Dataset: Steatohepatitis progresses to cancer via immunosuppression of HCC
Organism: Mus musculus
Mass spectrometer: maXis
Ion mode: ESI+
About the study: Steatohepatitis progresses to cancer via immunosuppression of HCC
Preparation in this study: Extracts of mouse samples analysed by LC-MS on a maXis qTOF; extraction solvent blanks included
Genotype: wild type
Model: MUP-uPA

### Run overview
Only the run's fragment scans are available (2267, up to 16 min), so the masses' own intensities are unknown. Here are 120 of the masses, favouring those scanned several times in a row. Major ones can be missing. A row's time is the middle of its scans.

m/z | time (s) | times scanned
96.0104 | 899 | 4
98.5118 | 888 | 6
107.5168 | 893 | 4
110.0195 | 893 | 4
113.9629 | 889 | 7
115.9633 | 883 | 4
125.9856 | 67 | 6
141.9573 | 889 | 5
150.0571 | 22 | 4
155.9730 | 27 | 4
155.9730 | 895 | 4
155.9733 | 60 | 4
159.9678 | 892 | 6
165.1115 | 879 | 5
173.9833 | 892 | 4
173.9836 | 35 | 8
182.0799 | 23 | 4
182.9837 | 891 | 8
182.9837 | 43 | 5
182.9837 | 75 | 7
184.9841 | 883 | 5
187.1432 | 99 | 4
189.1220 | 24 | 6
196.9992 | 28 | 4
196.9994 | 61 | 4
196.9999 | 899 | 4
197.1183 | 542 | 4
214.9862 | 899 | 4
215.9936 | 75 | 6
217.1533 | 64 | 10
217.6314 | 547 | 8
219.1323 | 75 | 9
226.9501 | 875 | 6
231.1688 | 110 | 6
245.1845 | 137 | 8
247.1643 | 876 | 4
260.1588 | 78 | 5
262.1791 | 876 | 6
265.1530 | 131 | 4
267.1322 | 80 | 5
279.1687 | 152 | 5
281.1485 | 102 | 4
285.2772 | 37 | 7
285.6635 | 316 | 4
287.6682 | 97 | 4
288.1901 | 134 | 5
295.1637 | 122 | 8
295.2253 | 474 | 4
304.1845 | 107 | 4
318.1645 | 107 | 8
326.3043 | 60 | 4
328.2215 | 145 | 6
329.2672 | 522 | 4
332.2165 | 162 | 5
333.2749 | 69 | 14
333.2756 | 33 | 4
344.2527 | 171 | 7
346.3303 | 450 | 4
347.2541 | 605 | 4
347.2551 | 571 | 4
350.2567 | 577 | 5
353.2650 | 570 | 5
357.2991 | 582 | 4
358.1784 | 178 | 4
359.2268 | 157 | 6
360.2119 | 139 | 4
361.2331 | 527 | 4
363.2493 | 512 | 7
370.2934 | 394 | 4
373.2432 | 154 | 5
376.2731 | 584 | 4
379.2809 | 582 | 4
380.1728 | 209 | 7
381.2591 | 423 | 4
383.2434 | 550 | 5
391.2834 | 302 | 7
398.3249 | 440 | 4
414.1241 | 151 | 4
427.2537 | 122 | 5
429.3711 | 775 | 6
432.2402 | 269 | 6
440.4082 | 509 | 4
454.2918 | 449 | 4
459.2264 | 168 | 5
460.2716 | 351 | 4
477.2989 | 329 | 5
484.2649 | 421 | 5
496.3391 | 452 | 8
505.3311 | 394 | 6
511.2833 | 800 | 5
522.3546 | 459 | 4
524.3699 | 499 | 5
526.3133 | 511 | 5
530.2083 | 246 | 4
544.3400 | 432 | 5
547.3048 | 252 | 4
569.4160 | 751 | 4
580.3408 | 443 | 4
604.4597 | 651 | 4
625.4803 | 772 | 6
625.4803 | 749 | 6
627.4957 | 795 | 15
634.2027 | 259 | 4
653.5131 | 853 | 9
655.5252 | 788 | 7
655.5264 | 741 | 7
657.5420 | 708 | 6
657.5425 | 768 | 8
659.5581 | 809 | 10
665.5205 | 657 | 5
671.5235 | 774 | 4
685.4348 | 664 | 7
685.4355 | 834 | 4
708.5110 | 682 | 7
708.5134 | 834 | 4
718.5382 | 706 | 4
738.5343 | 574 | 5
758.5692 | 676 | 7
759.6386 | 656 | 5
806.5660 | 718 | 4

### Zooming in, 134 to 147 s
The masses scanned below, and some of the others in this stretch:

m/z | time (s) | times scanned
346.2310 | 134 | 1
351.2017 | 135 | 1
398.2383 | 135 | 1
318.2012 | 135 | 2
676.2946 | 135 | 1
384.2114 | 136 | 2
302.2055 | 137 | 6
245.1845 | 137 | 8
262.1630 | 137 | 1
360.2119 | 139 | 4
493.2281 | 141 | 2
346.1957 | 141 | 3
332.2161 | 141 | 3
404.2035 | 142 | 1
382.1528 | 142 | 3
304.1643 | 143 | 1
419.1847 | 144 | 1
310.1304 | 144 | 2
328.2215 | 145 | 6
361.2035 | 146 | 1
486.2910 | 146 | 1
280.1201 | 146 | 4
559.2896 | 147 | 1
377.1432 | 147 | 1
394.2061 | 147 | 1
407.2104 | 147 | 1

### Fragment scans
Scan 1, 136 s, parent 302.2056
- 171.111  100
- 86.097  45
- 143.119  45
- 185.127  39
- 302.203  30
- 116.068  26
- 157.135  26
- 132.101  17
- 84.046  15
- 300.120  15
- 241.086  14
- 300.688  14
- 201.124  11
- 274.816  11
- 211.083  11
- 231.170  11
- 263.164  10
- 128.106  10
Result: Ion C14H28N3O4+, likely [M+H]+ of C14H27N3O4; structure open. A better scan would help confirm this.
Ranked candidates for C14H27N3O4 [M+H]+:
- Ala-Leu-Val, CC(C)CC(NC(=O)C(C)N)C(=O)NC(C(=O)O)C(C)C, p=0.16
- Ala-Ile-Val, CCC(C)C(NC(=O)C(C)N)C(=O)NC(C(=O)O)C(C)C, p=0.08
- Ala-Val-Leu, CC(C)CC(NC(=O)C(NC(=O)C(C)N)C(C)C)C(=O)O, p=0.03
- not listed, p=0.73
Peaks:
- 86.097 = C5H12N+
- 116.068 = C5H10NO2+ loss of C9H18N2O2
- 128.106 = C7H14NO+ loss of C7H14N2O3
- 132.101 = C6H14NO2+ loss of C8H14N2O2
- 171.111 = C8H15N2O2+ loss of C6H13NO2
- 185.127 = C9H17N2O2+ loss of C5H11NO2
- 231.170 = C11H23N2O3+ loss of C3H5NO
- 302.203 = C14H28N3O4+ (precursor)

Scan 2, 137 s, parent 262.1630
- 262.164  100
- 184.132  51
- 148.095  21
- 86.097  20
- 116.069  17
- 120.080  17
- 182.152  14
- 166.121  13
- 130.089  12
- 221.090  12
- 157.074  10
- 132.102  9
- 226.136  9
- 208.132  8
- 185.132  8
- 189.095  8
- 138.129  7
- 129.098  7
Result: Ion C12H24NO5+, likely [M+H]+ of C12H23NO5; structure open. A better scan would help confirm this.
Peaks:
- 86.097 = C5H12N+ loss of C7H12O5
- 116.069 = C5H10NO2+ loss of C7H14O3
- 120.080 = C8H10N+
- 132.102 = C6H14NO2+ loss of C6H10O3
- 148.095 = C6H14NO3+ loss of C6H10O2
- 166.121 = C10H16NO+
- 182.152 = C11H20NO+ loss of CH4O4
- 184.132 = C10H18NO2+ loss of C2H6O3
- 208.132 = C12H18NO2+ loss of 3 H2O
- 262.164 = C12H24NO5+ (precursor)

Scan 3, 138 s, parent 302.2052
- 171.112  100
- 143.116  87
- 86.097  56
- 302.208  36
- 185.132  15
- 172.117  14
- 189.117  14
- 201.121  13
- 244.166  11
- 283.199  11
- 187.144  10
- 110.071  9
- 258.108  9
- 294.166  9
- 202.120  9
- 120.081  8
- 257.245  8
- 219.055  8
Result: Ion C14H28N3O4+, likely [M+H]+ of C14H27N3O4; structure open. A better scan would help confirm this.
Ranked candidates for C14H27N3O4 [M+H]+:
- Ala-Leu-Val, CC(C)CC(NC(=O)C(C)N)C(=O)NC(C(=O)O)C(C)C, p=0.16
- Ala-Ile-Val, CCC(C)C(NC(=O)C(C)N)C(=O)NC(C(=O)O)C(C)C, p=0.08
- Ala-Val-Leu, CC(C)CC(NC(=O)C(NC(=O)C(C)N)C(C)C)C(=O)O, p=0.03
- not listed, p=0.73
Peaks:
- 86.097 = C5H12N+
- 110.071 = C5H8N3+ loss of C9H20O4
- 120.081 = C8H10N+
- 143.116 = C7H15N2O+ loss of C7H13NO3
- 171.112 = C8H15N2O2+ loss of C6H13NO2
- 187.144 = C9H19N2O2+ loss of C5H9NO2
- 201.121 = C9H17N2O3+ loss of C5H11NO
- 202.120 = C13H16NO+
- 244.166 = C11H22N3O3+ loss of C3H6O

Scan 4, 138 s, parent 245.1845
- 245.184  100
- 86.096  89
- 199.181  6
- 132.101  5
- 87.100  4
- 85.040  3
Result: Ion C12H25N2O3+, likely [M+H]+ of C12H24N2O3; structure open. Likely class: Carboxylic acids and derivatives.
Ranked candidates for C12H24N2O3 [M+H]+:
- Isoleucylisoleucine, CCC(C)C(N)C(=O)NC(C(=O)O)C(C)CC, p=0.06
- Leucylleucine, CC(C)CC(N)C(=O)NC(CC(C)C)C(=O)O, p=0.05
- H-Leu-Ile-OH, CCC(C)C(NC(=O)C(N)CC(C)C)C(=O)O, p=0.05
- H-Ile-Leu-OH, CCC(C)C(N)C(=O)NC(CC(C)C)C(=O)O, p=0.04
- not listed, p=0.80
Peaks:
- 86.096 = C5H12N+ loss of C7H13NO3
- 132.101 = C6H14NO2+ loss of C6H11NO
- 199.181 = C11H23N2O+ loss of CH2O2
- 245.184 = C12H25N2O3+ (precursor)

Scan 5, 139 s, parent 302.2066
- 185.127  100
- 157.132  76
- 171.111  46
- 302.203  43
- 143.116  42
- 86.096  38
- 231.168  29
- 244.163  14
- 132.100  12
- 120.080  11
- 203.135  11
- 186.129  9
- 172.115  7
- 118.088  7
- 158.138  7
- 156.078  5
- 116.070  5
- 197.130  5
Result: Ion C14H28N3O4+, likely [M+H]+ of C14H27N3O4; structure open.
Peaks:
- 86.096 = C5H12N+
- 116.070 = C5H10NO2+ loss of C9H18N2O2
- 120.080 = C8H10N+
- 132.100 = C6H14NO2+ loss of C8H14N2O2
- 143.116 = C7H15N2O+ loss of C7H13NO3
- 157.132 = C8H17N2O+ loss of C6H11NO3
- 171.111 = C8H15N2O2+ loss of C6H13NO2
- 185.127 = C9H17N2O2+ loss of C5H11NO2
- 231.168 = C11H23N2O3+ loss of C3H5NO
- 244.163 = C11H22N3O3+ loss of C3H6O
- 302.203 = C14H28N3O4+ (precursor)

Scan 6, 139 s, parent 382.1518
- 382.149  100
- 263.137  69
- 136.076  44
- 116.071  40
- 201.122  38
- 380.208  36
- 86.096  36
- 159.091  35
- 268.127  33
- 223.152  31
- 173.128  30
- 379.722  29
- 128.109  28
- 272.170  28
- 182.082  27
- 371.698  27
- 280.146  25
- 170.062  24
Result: Small ions: 116.071 C5H10NO2+, 86.096 C5H12N+.

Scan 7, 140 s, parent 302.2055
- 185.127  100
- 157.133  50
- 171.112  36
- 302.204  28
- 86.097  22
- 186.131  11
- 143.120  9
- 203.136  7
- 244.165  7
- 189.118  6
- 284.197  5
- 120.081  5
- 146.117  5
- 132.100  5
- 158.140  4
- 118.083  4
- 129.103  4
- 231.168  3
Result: Ion C14H28N3O4+, likely [M+H]+ of C14H27N3O4; structure open.
Peaks:
- 86.097 = C5H12N+
- 120.081 = C8H10N+
- 132.100 = C6H14NO2+ loss of C8H14N2O2
- 146.117 = C7H16NO2+ loss of C7H12N2O2
- 157.133 = C8H17N2O+ loss of C6H11NO3
- 171.112 = C8H15N2O2+ loss of C6H13NO2
- 185.127 = C9H17N2O2+ loss of C5H11NO2
- 203.136 = C9H19N2O3+ loss of C5H9NO
- 244.165 = C11H22N3O3+ loss of C3H6O
- 284.197 = C14H26N3O3+ loss of H2O
- 302.204 = C14H28N3O4+ (precursor)

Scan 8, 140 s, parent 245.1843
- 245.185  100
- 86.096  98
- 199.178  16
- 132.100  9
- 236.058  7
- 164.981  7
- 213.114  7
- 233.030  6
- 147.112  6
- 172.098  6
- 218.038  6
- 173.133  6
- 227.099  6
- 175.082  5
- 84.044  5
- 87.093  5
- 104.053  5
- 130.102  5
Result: Ion C12H25N2O3+, likely [M+H]+ of C12H24N2O3; structure open.
Ranked candidates for C12H24N2O3 [M+H]+:
- H-Leu-Ile-OH, CCC(C)C(NC(=O)C(N)CC(C)C)C(=O)O, p=0.06
- Leucylleucine, CC(C)CC(N)C(=O)NC(CC(C)C)C(=O)O, p=0.04
- not listed, p=0.90
Peaks:
- 84.044 = C4H6NO+ loss of C8H19NO2
- 86.096 = C5H12N+ loss of C7H13NO3
- 132.100 = C6H14NO2+ loss of C6H11NO
- 147.112 = C6H15N2O2+ loss of C6H10O
- 199.178 = C11H23N2O+ loss of CH2O2
- 245.185 = C12H25N2O3+ (precursor)

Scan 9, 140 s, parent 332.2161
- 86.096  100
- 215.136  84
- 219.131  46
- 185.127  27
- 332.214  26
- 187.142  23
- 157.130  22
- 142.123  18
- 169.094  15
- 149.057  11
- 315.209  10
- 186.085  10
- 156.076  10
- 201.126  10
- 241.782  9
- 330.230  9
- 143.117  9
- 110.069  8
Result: Tentative composition C15H30N3O5+.
Ranked candidates for C15H29N3O5 [M+H]+:
- Leu-Ser-Leu, CC(C)CC(N)C(=O)NC(CO)C(=O)NC(CC(C)C)C(=O)O, p=0.08
- Ile-Ser-Ile, CCC(C)C(N)C(=O)NC(CO)C(=O)NC(C(=O)O)C(C)CC, p=0.08
- Ile-Ser-Leu, CCC(C)C(N)C(=O)NC(CO)C(=O)NC(CC(C)C)C(=O)O, p=0.06
- Ile-Ile-Ser, CCC(C)C(N)C(=O)NC(C(=O)NC(CO)C(=O)O)C(C)CC, p=0.05
- CCC(C)C(N)C(=O)NC(CCO)C(=O)NC(C(=O)O)C(C)C (in silico), p=0.04
- not listed, p=0.69
Peaks:
- 86.096 = C5H12N+
- 110.069 = C5H8N3+
- 142.123 = C8H16NO+ loss of C7H14N2O4
- 143.117 = C7H15N2O+ loss of C8H15NO4
- 156.076 = C6H10N3O2+ loss of C9H20O3
- 185.127 = C9H17N2O2+ loss of C6H13NO3
- 186.085 = C7H12N3O3+ loss of C8H18O2
- 187.142 = C9H19N2O2+ loss of C6H11NO3
- 201.126 = C14H17O+
- 215.136 = C10H19N2O3+ loss of C5H11NO2
- 219.131 = C9H19N2O4+ loss of C6H11NO
- 332.214 = C15H30N3O5+ (precursor)

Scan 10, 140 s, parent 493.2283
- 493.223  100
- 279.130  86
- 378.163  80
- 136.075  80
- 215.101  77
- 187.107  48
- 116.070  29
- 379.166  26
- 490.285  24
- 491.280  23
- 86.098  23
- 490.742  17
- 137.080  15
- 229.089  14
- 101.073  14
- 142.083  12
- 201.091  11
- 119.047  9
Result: Tentative composition C23H33N4O8+.
Ranked candidates for C23H32N4O8 [M+H]+:
- CC(C)C(NC(=O)C(N)CC(=O)O)C(=O)NC(Cc1ccc(O)cc1)C(=O)N1CCCC1C(=O)O (in silico), p=0.08
- CC(C)C(N)C(=O)NC(CC(=O)O)C(=O)NC(Cc1ccc(O)cc1)C(=O)N1CCCC1C(=O)O (in silico), p=0.05
- not listed, p=0.87
Peaks:
- 86.098 = C5H12N+
- 116.070 = C5H10NO2+
- 136.075 = C8H10NO+
- 187.107 = C8H15N2O3+
- 201.091 = C13H13O2+
- 215.101 = C9H15N2O4+
- 378.163 = C18H24N3O6+ loss of C5H9NO2
- 493.223 = C23H33N4O8+ (precursor)

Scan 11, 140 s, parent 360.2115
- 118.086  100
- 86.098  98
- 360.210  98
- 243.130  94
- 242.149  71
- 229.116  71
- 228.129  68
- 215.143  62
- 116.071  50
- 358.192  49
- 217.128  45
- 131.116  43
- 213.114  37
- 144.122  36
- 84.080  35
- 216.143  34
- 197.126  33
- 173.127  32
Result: Ion C16H30N3O6+, likely [M+H]+ of C16H29N3O6; structure open. A better scan would help confirm this.
Peaks:
- 84.080 = C5H10N+
- 116.071 = C5H10NO2+
- 118.086 = C5H12NO2+
- 131.116 = C6H15N2O+
- 173.127 = C8H17N2O2+ loss of C8H13NO4
- 197.126 = C10H17N2O2+ loss of C6H13NO4
- 215.143 = C15H19O+
- 229.116 = C10H17N2O4+ loss of C6H13NO2
- 242.149 = C11H20N3O3+ loss of C5H10O3
- 243.130 = C11H19N2O4+ loss of C5H11NO2
- 360.210 = C16H30N3O6+ (precursor)

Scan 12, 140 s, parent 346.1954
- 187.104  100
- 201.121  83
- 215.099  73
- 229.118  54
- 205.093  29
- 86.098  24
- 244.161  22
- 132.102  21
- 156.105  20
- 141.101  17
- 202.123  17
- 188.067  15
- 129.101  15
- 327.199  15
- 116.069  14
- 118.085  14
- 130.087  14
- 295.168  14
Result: Small ions: 118.085 C5H12NO2+, 116.069 C5H10NO2+, 86.098 C5H12N+.

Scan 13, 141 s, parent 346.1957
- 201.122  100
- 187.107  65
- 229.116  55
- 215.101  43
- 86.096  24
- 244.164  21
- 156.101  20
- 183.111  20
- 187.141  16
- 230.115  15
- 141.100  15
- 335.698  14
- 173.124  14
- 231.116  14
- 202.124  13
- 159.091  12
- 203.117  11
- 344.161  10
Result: Small ions: 86.096 C5H12N+. Tentative formulas, best first: C15H28N3O6+ 0.13.

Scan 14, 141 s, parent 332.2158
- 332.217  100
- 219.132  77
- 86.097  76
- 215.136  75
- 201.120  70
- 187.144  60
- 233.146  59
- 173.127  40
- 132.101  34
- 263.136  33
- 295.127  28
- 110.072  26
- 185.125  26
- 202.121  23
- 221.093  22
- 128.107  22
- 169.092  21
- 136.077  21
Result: Ion C15H30N3O5+, likely [M+H]+ of C15H29N3O5; structure open. A better scan would help confirm this.
Ranked candidates for C15H29N3O5 [M+H]+:
- Thr-Val-Leu, CC(C)CC(NC(=O)C(NC(=O)C(N)C(C)O)C(C)C)C(=O)O, p=0.11
- Thr-Val-Ile, CCC(C)C(NC(=O)C(NC(=O)C(N)C(C)O)C(C)C)C(=O)O, p=0.06
- not listed, p=0.83
Peaks:
- 86.097 = C5H12N+
- 128.107 = C7H14NO+
- 132.101 = C6H14NO2+
- 173.127 = C8H17N2O2+ loss of C7H13NO3
- 187.144 = C9H19N2O2+ loss of C6H11NO3
- 201.120 = C9H17N2O3+ loss of C6H13NO2
- 215.136 = C10H19N2O3+ loss of C5H11NO2
- 219.132 = C9H19N2O4+ loss of C6H11NO
- 233.146 = C10H21N2O4+ loss of C5H9NO
- 332.217 = C15H30N3O5+ (precursor)

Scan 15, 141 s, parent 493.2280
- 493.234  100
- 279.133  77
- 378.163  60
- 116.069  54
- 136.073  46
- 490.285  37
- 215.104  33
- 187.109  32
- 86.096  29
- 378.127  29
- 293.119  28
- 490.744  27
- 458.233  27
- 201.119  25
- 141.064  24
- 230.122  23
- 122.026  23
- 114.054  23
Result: Small ions: 116.069 C5H10NO2+, 86.096 C5H12N+.

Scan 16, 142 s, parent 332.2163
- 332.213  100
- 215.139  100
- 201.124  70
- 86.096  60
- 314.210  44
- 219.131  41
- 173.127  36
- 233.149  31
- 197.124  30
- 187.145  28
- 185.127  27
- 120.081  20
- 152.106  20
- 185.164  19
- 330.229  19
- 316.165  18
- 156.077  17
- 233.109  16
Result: Tentative composition C15H30N3O5+. A better scan would help confirm this.
Ranked candidates for C15H29N3O5 [M+H]+:
- Ser-Leu-Leu, CC(C)CC(NC(=O)C(CC(C)C)NC(=O)C(N)CO)C(=O)O, p=0.10
- Ser-Ile-Leu, CCC(C)C(NC(=O)C(N)CO)C(=O)NC(CC(C)C)C(=O)O, p=0.04
- Ser-Leu-Ile, CCC(C)C(NC(=O)C(CC(C)C)NC(=O)C(N)CO)C(=O)O, p=0.04
- Ser-Ile-Ile, CCC(C)C(NC(=O)C(NC(=O)C(N)CO)C(C)CC)C(=O)O, p=0.03
- not listed, p=0.79
Peaks:
- 86.096 = C5H12N+
- 120.081 = C8H10N+
- 152.106 = C9H14NO+ loss of C6H16N2O4
- 173.127 = C8H17N2O2+ loss of C7H13NO3
- 185.127 = C9H17N2O2+ loss of C6H13NO3
- 185.164 = C10H21N2O+ loss of C5H9NO4
- 187.145 = C14H19+
- 201.124 = C9H17N2O3+ loss of C6H13NO2
- 215.139 = C10H19N2O3+ loss of C5H11NO2
- 219.131 = C9H19N2O4+ loss of C6H11NO
- 233.149 = C10H21N2O4+ loss of C5H9NO
- 332.213 = C15H30N3O5+ (precursor)

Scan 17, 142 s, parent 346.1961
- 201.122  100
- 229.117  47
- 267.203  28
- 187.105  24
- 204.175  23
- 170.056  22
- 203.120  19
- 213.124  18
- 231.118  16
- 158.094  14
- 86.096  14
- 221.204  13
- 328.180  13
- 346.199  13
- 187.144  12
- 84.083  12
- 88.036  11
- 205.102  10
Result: Tentative composition C15H28N3O6+. A better scan would help confirm this.
Ranked candidates for C15H27N3O6 [M+H]+:
- Leu-Asp-Val, CC(C)CC(N)C(=O)NC(CC(=O)O)C(=O)NC(C(=O)O)C(C)C, p=0.11
- Ile-Asp-Val, CCC(C)C(N)C(=O)NC(CC(=O)O)C(=O)NC(C(=O)O)C(C)C, p=0.06
- Asp-Ile-Val, CCC(C)C(NC(=O)C(N)CC(=O)O)C(=O)NC(C(=O)O)C(C)C, p=0.04
- Val-Asp-Ile, CCC(C)C(NC(=O)C(CC(=O)O)NC(=O)C(N)C(C)C)C(=O)O, p=0.04
- Asp-Leu-Val, CC(C)CC(NC(=O)C(N)CC(=O)O)C(=O)NC(C(=O)O)C(C)C, p=0.04
- not listed, p=0.71
Peaks:
- 86.096 = C5H12N+
- 158.094 = C11H12N+
- 170.056 = C6H8N3O3+ loss of C9H20O3
- 187.105 = C8H15N2O3+ loss of C7H13NO3
- 187.144 = C9H19N2O2+ loss of C6H9NO4
- 201.122 = C9H17N2O3+ loss of C6H11NO3
- 204.175 = C14H22N+ loss of CH6N2O6
- 213.124 = C10H17N2O3+ loss of C5H11NO3
- 229.117 = C10H17N2O4+ loss of C5H11NO2

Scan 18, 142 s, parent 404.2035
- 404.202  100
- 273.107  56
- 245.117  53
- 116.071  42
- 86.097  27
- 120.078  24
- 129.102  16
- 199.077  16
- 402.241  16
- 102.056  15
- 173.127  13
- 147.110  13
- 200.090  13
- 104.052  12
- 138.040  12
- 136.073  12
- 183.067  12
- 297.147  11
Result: Small ions: 147.110 C6H15N2O2+, 116.071 C5H10NO2+, 102.056 C4H8NO2+, 86.097 C5H12N+.

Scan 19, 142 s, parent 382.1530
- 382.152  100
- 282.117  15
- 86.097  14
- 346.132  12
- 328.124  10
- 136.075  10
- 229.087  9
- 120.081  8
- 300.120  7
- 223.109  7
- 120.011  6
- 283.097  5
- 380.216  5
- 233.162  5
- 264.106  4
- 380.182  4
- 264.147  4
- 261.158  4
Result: Losses from the precursor: 2 H2O to 346.132. Small ions: 86.097 C5H12N+.

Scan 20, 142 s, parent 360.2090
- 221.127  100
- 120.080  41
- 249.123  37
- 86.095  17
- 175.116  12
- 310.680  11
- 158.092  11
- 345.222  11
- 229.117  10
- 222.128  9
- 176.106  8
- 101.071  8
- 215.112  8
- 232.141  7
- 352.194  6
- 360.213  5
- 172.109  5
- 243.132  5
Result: Ion C16H30N3O6+, likely [M+H]+ of C16H29N3O6; structure open. A better scan would help confirm this.
Peaks:
- 86.095 = C5H12N+
- 101.071 = C4H9N2O+
- 120.080 = C8H10N+
- 158.092 = C6H12N3O2+
- 172.109 = C12H14N+
- 176.106 = C11H14NO+
- 229.117 = C10H17N2O4+ loss of C6H13NO2
- 243.132 = C11H19N2O4+ loss of C5H11NO2
- 249.123 = C13H17N2O3+
- 360.213 = C16H30N3O6+ (precursor)

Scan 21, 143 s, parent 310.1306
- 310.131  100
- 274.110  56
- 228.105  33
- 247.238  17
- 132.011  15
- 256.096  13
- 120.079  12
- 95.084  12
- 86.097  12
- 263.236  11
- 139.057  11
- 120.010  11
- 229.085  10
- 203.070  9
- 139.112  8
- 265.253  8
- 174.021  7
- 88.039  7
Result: Losses from the precursor: 2 H2O to 274.110. Small ions: 88.039 C3H6NO2+, 86.097 C5H12N+.

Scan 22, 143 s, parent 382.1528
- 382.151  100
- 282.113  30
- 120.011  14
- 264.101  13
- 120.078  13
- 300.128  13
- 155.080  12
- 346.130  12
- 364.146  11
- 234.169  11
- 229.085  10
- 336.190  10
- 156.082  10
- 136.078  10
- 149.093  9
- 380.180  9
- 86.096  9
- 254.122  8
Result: Losses from the precursor: 2 H2O to 346.130. Small ions: 86.096 C5H12N+.

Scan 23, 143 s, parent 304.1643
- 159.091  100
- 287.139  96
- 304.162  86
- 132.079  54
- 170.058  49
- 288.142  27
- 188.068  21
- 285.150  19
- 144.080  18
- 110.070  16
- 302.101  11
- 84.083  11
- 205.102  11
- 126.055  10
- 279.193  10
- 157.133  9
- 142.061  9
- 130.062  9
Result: [M+H]+ of C16H21N3O3; a weak lead is tryptophylvaline, CC(C)C(NC(=O)C(N)Cc1c[nH]c2ccccc12)C(=O)O or something close to it.
Peaks:
- 110.070 = C5H8N3+ loss of C11H14O3
- 126.055 = C6H8NO2+ loss of C10H14N2O
- 132.079 = C9H10N+ loss of C7H12N2O3
- 142.061 = C5H8N3O2+ loss of C11H14O
- 144.080 = C10H10N+ loss of C6H12N2O3
- 157.133 = C8H17N2O+ loss of C8H5NO2
- 159.091 = C10H11N2+ loss of C6H11NO3
- 170.058 = C11H8NO+ loss of C5H14N2O2
- 188.068 = C11H10NO2+ loss of C5H12N2O
- 287.139 = C16H19N2O3+ loss of NH3
- 304.162 = C16H22N3O3+ (precursor)

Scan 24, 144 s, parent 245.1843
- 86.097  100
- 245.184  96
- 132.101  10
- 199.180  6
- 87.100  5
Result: Ion C12H25N2O3+, likely [M+H]+ of C12H24N2O3; structure open.
Ranked candidates for C12H24N2O3 [M+H]+:
- Isoleucylisoleucine, CCC(C)C(N)C(=O)NC(C(=O)O)C(C)CC, p=0.06
- Leucylleucine, CC(C)CC(N)C(=O)NC(CC(C)C)C(=O)O, p=0.05
- H-Leu-Ile-OH, CCC(C)C(NC(=O)C(N)CC(C)C)C(=O)O, p=0.05
- H-Ile-Leu-OH, CCC(C)C(N)C(=O)NC(CC(C)C)C(=O)O, p=0.04
- not listed, p=0.80
Peaks:
- 86.097 = C5H12N+ loss of C7H13NO3
- 132.101 = C6H14NO2+ loss of C6H11NO
- 199.180 = C11H23N2O+ loss of CH2O2
- 245.184 = C12H25N2O3+ (precursor)

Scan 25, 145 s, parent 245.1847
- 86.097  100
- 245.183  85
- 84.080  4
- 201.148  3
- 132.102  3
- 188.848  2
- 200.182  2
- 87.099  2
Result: Ion C12H25N2O3+, likely [M+H]+ of C12H24N2O3; structure open. Likely class: Carboxylic acids and derivatives.
Ranked candidates for C12H24N2O3 [M+H]+:
- Isoleucylisoleucine, CCC(C)C(N)C(=O)NC(C(=O)O)C(C)CC, p=0.06
- Leucylleucine, CC(C)CC(N)C(=O)NC(CC(C)C)C(=O)O, p=0.05
- H-Leu-Ile-OH, CCC(C)C(NC(=O)C(N)CC(C)C)C(=O)O, p=0.05
- H-Ile-Leu-OH, CCC(C)C(N)C(=O)NC(CC(C)C)C(=O)O, p=0.04
- not listed, p=0.80
Peaks:
- 84.080 = C5H10N+ loss of C7H15NO3
- 86.097 = C5H12N+ loss of C7H13NO3
- 245.183 = C12H25N2O3+ (precursor)

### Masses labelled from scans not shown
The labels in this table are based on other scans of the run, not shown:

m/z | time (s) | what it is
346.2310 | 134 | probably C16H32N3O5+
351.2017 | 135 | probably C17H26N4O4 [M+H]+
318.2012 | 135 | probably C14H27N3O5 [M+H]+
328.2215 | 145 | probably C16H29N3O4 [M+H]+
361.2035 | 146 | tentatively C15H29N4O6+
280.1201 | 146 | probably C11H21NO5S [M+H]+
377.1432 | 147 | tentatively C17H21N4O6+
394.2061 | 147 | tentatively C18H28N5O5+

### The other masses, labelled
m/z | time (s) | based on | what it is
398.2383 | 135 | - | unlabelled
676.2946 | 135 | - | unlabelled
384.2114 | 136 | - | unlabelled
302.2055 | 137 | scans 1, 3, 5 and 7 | probably C14H27N3O4 [M+H]+
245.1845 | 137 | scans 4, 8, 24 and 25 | probably C12H24N2O3 [M+H]+
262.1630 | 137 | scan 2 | probably C12H23NO5 [M+H]+
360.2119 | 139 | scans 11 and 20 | probably C16H29N3O6 [M+H]+
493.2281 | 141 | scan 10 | tentatively C23H33N4O8+
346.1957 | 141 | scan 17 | tentatively C15H28N3O6+
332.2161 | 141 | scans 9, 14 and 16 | probably C15H29N3O5 [M+H]+
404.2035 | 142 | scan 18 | unlabelled
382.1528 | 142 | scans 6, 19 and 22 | unlabelled
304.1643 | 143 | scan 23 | tentatively tryptophylvaline or an isomer, C16H21N3O3 [M+H]+
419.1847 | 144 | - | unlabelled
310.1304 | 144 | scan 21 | unlabelled
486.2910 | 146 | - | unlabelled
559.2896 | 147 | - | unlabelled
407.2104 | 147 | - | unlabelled